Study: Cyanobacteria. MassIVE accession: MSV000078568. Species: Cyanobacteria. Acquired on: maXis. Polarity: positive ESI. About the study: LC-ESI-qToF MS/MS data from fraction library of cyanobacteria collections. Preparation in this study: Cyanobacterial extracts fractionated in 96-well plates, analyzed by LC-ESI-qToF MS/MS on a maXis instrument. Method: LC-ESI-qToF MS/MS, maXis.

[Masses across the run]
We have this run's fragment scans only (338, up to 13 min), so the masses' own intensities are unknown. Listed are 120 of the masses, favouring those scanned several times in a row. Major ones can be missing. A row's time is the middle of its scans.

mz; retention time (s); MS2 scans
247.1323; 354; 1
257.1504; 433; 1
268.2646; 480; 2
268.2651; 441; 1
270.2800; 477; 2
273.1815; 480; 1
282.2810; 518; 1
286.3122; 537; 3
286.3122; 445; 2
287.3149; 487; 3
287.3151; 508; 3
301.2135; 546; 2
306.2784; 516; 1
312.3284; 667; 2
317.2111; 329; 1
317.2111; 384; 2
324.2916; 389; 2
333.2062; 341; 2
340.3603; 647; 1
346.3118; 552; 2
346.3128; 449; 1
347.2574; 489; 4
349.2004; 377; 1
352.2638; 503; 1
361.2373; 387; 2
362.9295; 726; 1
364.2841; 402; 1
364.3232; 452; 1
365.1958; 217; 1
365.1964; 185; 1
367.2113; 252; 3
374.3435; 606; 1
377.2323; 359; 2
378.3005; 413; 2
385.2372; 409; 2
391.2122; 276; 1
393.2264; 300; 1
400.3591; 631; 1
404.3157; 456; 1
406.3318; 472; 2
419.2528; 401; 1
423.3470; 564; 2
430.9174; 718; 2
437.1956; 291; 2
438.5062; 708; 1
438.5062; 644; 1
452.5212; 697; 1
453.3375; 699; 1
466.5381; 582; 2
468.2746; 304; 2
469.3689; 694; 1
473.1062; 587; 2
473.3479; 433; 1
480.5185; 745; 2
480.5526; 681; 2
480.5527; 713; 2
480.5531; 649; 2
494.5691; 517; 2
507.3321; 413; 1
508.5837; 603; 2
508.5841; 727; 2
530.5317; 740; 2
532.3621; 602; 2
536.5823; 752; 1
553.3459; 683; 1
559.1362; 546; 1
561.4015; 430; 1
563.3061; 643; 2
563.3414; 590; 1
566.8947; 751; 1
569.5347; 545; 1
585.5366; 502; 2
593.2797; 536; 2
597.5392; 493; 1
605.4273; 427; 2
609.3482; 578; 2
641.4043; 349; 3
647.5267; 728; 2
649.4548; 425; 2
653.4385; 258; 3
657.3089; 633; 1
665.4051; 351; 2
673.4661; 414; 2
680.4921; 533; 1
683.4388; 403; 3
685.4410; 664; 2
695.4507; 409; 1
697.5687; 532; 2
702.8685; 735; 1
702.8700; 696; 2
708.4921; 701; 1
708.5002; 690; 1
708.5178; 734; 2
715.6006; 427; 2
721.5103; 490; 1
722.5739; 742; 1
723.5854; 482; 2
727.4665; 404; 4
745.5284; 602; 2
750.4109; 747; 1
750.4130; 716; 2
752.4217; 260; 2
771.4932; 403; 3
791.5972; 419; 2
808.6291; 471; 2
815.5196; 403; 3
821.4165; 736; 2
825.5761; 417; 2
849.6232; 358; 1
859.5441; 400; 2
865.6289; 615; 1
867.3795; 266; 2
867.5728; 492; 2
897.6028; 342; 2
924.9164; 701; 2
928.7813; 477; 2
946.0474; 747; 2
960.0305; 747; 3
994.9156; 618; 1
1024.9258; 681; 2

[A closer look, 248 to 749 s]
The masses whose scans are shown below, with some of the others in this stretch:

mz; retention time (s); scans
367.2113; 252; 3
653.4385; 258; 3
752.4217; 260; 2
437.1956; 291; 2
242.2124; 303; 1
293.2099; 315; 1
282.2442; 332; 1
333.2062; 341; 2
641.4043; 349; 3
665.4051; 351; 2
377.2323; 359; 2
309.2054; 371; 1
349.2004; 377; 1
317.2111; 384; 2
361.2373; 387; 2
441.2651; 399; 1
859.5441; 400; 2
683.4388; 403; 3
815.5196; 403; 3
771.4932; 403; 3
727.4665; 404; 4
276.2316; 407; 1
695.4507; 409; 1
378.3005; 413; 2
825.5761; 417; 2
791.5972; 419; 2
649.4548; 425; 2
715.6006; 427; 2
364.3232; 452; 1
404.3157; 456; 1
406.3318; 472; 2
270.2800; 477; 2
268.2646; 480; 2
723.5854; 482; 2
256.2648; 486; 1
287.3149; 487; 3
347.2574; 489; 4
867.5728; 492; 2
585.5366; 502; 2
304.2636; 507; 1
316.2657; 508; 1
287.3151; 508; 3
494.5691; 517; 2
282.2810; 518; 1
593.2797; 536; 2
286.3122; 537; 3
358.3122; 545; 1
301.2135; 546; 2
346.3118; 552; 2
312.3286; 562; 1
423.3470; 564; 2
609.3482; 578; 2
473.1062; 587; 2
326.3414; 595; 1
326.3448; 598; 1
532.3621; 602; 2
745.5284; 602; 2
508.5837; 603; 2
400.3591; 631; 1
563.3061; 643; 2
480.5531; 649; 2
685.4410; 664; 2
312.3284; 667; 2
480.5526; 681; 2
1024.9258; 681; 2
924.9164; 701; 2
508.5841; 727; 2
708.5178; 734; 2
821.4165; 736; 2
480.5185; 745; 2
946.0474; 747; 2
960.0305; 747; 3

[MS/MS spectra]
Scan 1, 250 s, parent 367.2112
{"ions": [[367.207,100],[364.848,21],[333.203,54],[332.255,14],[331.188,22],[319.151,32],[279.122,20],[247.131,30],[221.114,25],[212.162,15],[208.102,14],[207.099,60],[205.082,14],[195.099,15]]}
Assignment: A weak lead: FA 18:2;O4, C18H32O6, [M+Na]+. This scan alone may not settle the call.
Peaks: 367.207 C18H32NaO6+ (precursor) | 279.122 C13H20NaO5+ loss of C5H12O | 221.114 C11H18NaO3+ | 207.099 C10H16NaO3+ | 205.082 C10H14NaO3+

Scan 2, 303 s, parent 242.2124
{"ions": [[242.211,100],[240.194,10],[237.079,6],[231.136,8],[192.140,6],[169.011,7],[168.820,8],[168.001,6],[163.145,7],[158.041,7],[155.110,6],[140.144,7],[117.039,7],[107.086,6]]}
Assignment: Best ion formula, uncertain: C14H28NO2+.

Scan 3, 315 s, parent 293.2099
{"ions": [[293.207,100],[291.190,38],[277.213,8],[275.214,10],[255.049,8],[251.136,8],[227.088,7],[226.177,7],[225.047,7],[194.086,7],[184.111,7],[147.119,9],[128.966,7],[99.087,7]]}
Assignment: Best ion formula, uncertain: C18H29O3+. This scan alone may not settle the call.

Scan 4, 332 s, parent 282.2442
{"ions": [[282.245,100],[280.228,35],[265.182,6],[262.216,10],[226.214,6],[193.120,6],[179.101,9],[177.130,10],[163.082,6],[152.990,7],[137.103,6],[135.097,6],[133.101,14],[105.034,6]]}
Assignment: Best ion formula, uncertain: C17H32NO2+.

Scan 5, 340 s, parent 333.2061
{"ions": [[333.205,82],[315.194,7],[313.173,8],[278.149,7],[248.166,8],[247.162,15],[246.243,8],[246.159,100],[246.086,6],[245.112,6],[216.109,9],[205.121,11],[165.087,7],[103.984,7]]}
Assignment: Best ion formula, uncertain: C18H30NaO4+. This scan alone may not settle the call.
Peaks: 333.205 C18H30NaO4+ (precursor) | 315.194 C18H28NaO3+ loss of H2O | 245.112 C13H18NaO3+ loss of C5H12O | 165.087 C8H14NaO2+

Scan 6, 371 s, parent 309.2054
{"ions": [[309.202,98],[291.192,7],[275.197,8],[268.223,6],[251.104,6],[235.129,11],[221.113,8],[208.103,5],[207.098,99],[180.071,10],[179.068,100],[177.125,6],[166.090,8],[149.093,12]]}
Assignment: C16H30NaO4+; most likely C16H30O4 as [M+Na]+. No structure assigned. This scan alone may not settle the call.
Peaks: 309.202 C16H30NaO4+ (precursor) | 291.192 C16H28NaO3+ loss of H2O | 235.129 C12H20NaO3+ loss of C4H10O | 221.113 C11H18NaO3+ loss of C5H12O | 207.098 C10H16NaO3+ | 179.068 C8H12NaO3+ | 177.125 C10H18NaO+ | 149.093 C8H14NaO+

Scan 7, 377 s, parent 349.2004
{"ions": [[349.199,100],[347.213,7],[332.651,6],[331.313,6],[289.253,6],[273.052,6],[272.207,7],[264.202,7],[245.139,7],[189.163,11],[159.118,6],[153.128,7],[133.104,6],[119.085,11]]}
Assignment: Best ion formula, uncertain: C20H29O5+.

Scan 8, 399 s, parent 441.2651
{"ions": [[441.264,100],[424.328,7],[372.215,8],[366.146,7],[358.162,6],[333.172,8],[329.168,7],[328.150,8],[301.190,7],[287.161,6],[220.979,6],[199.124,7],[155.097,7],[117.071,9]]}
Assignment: Best ion formula, uncertain: C21H43Cl2N2O3+. This ion alone may not settle the call.

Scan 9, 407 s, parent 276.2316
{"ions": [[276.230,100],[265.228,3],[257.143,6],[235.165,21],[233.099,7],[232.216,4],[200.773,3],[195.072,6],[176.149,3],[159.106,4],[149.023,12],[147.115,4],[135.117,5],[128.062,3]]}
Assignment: Best ion formula, uncertain: C18H30NO+. This scan alone may not settle the call.

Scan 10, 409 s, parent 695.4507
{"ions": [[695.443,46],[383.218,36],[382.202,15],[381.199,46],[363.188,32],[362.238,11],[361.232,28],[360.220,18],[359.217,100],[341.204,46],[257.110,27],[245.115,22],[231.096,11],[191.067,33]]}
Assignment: Best ion formula, uncertain: C40H64NaO8+. This scan alone may not settle the call.
Peaks: 695.443 C40H64NaO8+ (precursor) | 381.199 C22H30NaO4+ | 361.232 C20H34NaO4+ | 191.067 C9H12NaO3+

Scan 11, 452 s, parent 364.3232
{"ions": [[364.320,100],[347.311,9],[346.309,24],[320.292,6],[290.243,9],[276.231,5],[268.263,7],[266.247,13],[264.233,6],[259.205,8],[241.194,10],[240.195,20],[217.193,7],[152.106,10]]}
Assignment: Best ion formula, uncertain: C23H42NO2+.
Peaks: 364.320 C23H42NO2+ (precursor) | 346.309 C23H40NO+ loss of H2O | 320.292 C21H38NO+ loss of C2H4O | 276.231 C18H30NO+ loss of C5H12O | 268.263 C17H34NO+ loss of C6H8O | 266.247 C17H32NO+ loss of C6H10O | 264.233 C17H30NO+ | 240.195 C14H26NO2+ | 217.193 C16H25+ | 152.106 C9H14NO+

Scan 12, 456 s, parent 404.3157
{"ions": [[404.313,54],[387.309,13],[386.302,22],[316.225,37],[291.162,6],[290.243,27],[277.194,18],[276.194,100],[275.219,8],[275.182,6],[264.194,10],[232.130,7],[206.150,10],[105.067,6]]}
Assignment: Best ion formula, uncertain: C25H42NO3+.
Peaks: 404.313 C25H42NO3+ (precursor) | 386.302 C25H40NO2+ loss of H2O | 316.225 C20H30NO2+ loss of C5H12O | 276.194 C17H26NO2+ | 264.194 C16H26NO2+ | 232.130 C14H18NO2+

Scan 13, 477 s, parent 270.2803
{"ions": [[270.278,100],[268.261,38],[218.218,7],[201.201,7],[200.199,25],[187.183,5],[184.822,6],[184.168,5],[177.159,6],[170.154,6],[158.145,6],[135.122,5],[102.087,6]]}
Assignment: Best ion formula, uncertain: C17H36NO+. This scan alone may not settle the call.

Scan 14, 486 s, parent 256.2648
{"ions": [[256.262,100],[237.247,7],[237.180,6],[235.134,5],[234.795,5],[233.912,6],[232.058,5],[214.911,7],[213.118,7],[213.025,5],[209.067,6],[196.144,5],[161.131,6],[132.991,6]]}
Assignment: Best ion formula, uncertain: C16H34NO+. Possibly formed in the source.

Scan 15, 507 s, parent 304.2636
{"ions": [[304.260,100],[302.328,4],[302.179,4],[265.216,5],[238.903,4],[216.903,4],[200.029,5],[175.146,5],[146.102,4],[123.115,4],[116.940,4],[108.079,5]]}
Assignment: Best ion formula, uncertain: C18H35NNaO+. This ion alone may not settle the call.

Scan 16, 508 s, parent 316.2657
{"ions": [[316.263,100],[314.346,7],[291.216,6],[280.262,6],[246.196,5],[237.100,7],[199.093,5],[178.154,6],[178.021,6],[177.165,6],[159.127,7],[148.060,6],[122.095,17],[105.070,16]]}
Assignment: Best ion formula, uncertain: C21H34NO+.

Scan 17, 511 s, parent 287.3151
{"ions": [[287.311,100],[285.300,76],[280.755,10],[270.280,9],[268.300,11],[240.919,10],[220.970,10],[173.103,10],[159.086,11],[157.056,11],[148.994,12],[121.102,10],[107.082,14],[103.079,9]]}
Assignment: Best ion formula, uncertain: C18H40NO+. The selected precursor is its M+1 isotope peak.

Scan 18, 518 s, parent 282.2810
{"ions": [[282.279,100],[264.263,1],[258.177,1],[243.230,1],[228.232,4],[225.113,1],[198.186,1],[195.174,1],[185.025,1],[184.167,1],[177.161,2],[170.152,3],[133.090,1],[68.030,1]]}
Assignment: Best ion formula, uncertain: C18H36NO+.

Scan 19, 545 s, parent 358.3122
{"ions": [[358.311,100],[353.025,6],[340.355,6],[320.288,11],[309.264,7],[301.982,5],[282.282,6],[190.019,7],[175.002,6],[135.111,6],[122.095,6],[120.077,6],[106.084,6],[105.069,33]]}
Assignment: Best ion formula, uncertain: C24H40NO+. This scan alone may not settle the call.

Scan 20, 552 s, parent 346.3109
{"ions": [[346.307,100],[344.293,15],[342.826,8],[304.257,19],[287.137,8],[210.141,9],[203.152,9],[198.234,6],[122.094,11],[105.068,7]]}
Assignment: Best ion formula, uncertain: C23H40NO+. This scan alone may not settle the call.

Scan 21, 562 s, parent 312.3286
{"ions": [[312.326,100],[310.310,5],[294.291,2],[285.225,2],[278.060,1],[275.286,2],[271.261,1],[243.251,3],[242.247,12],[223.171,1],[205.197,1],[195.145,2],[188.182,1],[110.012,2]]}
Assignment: Best ion formula, uncertain: C20H42NO+. This scan alone may not settle the call.

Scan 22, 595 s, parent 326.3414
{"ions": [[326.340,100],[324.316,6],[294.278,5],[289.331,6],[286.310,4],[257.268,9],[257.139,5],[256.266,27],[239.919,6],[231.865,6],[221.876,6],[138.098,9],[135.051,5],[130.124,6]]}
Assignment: Likely amylamine-C16:0, CCCCCCCCCCCCCCCC(=O)NCCCCC or a close isomer (C21H43NO, [M+H]+).

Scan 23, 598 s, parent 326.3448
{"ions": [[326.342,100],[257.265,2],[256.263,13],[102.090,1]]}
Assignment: C21H44NO+; most likely C21H43NO as [M+H]+. No structure assigned. Class: Fatty Acyls.
Candidates for C21H43NO [M+H]+, with the chance of each: amylamine-C16:0, CCCCCCCCCCCCCCCC(=O)NCCCCC, p=0.16 | N-(3-methylbutyl)hexadecanamide, CCCCCCCCCCCCCCCC(=O)NCCC(C)C, p=0.10 | CCCCCCCCCCCCCCCC(=O)NCC(C)CC (in silico), p=0.06 | not listed, p=0.68
Peaks: 326.342 C21H44NO+ (precursor) | 256.263 C16H34NO+ loss of C5H10 | 102.090 C5H12NO+

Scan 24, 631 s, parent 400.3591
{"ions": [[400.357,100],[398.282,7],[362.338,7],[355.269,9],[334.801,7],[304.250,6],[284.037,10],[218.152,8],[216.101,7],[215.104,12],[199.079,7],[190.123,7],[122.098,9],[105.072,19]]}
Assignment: C27H46NO+; most likely C27H45NO as [M+H]+. No structure assigned.

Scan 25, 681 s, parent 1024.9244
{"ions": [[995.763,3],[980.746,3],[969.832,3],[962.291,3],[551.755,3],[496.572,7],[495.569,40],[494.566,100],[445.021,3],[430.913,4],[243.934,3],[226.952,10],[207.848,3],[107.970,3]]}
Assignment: Best ion formula, uncertain: C66H122NO6+.
Peaks: 494.566 C34H72N+

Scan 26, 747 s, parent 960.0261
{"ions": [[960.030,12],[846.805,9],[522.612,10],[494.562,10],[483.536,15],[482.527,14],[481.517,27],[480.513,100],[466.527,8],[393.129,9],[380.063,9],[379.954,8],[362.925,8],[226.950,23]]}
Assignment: Best ion formula, uncertain: C64H131N2O2+. This ion alone may not settle the call.
Peaks: 960.030 C64H131N2O2+ (precursor) | 494.562 C34H72N+ | 482.527 C32H68NO+ | 480.513 C32H66NO+

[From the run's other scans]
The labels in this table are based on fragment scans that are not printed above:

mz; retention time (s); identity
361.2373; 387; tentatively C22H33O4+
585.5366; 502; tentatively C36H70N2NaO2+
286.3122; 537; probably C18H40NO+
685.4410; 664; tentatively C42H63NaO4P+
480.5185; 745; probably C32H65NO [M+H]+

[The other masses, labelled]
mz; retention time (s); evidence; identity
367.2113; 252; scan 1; tentatively FA 18:2;O4, C18H32O6 [M+Na]+
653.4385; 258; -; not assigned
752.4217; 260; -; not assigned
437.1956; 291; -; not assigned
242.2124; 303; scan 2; tentatively C14H28NO2+
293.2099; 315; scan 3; tentatively C18H29O3+
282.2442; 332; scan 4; tentatively C17H32NO2+
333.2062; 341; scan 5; tentatively C18H30NaO4+
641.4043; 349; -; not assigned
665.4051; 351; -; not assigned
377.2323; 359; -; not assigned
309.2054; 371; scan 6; probably C16H30O4 [M+Na]+
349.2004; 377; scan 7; tentatively C20H29O5+
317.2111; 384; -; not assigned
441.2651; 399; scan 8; tentatively C21H43Cl2N2O3+
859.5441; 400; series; probably an ethoxylated polymer, in a series 44.026 Da apart in neutral mass
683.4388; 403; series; probably an ethoxylated polymer, in a series 44.026 Da apart in neutral mass
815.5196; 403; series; probably an ethoxylated polymer, in a series 44.026 Da apart in neutral mass
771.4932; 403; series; probably an ethoxylated polymer, in a series 44.026 Da apart in neutral mass
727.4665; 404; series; probably an ethoxylated polymer, in a series 44.026 Da apart in neutral mass
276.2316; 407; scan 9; tentatively C18H30NO+
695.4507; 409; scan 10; tentatively C40H64NaO8+
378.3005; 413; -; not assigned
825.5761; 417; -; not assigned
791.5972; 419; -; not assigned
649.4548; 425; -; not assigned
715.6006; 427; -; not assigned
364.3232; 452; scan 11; tentatively C23H42NO2+
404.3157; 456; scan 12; tentatively C25H42NO3+
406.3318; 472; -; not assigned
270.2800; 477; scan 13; tentatively C17H36NO+
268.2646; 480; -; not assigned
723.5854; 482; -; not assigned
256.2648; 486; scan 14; tentatively C16H34NO+
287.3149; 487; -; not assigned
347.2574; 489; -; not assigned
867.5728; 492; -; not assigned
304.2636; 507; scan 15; tentatively C18H35NNaO+
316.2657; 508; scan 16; tentatively C21H34NO+
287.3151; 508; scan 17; perhaps an isotope peak of C18H40NO+
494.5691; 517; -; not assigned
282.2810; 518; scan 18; tentatively C18H36NO+
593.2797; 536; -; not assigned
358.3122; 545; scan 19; tentatively C24H40NO+
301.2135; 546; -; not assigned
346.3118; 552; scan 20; tentatively C23H40NO+
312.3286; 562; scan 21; tentatively C20H42NO+
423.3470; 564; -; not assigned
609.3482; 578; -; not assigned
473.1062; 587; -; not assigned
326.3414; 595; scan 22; likely amylamine-C16:0 or an isomer, C21H43NO [M+H]+, usually a lab contaminant
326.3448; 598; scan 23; probably C21H43NO [M+H]+
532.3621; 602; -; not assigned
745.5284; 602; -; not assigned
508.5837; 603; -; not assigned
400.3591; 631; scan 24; probably C27H45NO [M+H]+
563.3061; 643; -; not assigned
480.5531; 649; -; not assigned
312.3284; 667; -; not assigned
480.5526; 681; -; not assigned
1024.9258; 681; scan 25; tentatively C66H122NO6+
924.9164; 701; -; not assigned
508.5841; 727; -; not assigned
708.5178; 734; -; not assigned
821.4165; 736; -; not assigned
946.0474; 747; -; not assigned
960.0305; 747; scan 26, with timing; probably [2M+H]+ of the molecule that gives 480.5185 (C32H65NO)

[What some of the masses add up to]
- At 745 s, 2 masses probably come from one molecule, C32H65NO: 480.5185 [M+H]+ and 960.0305 [2M+H]+.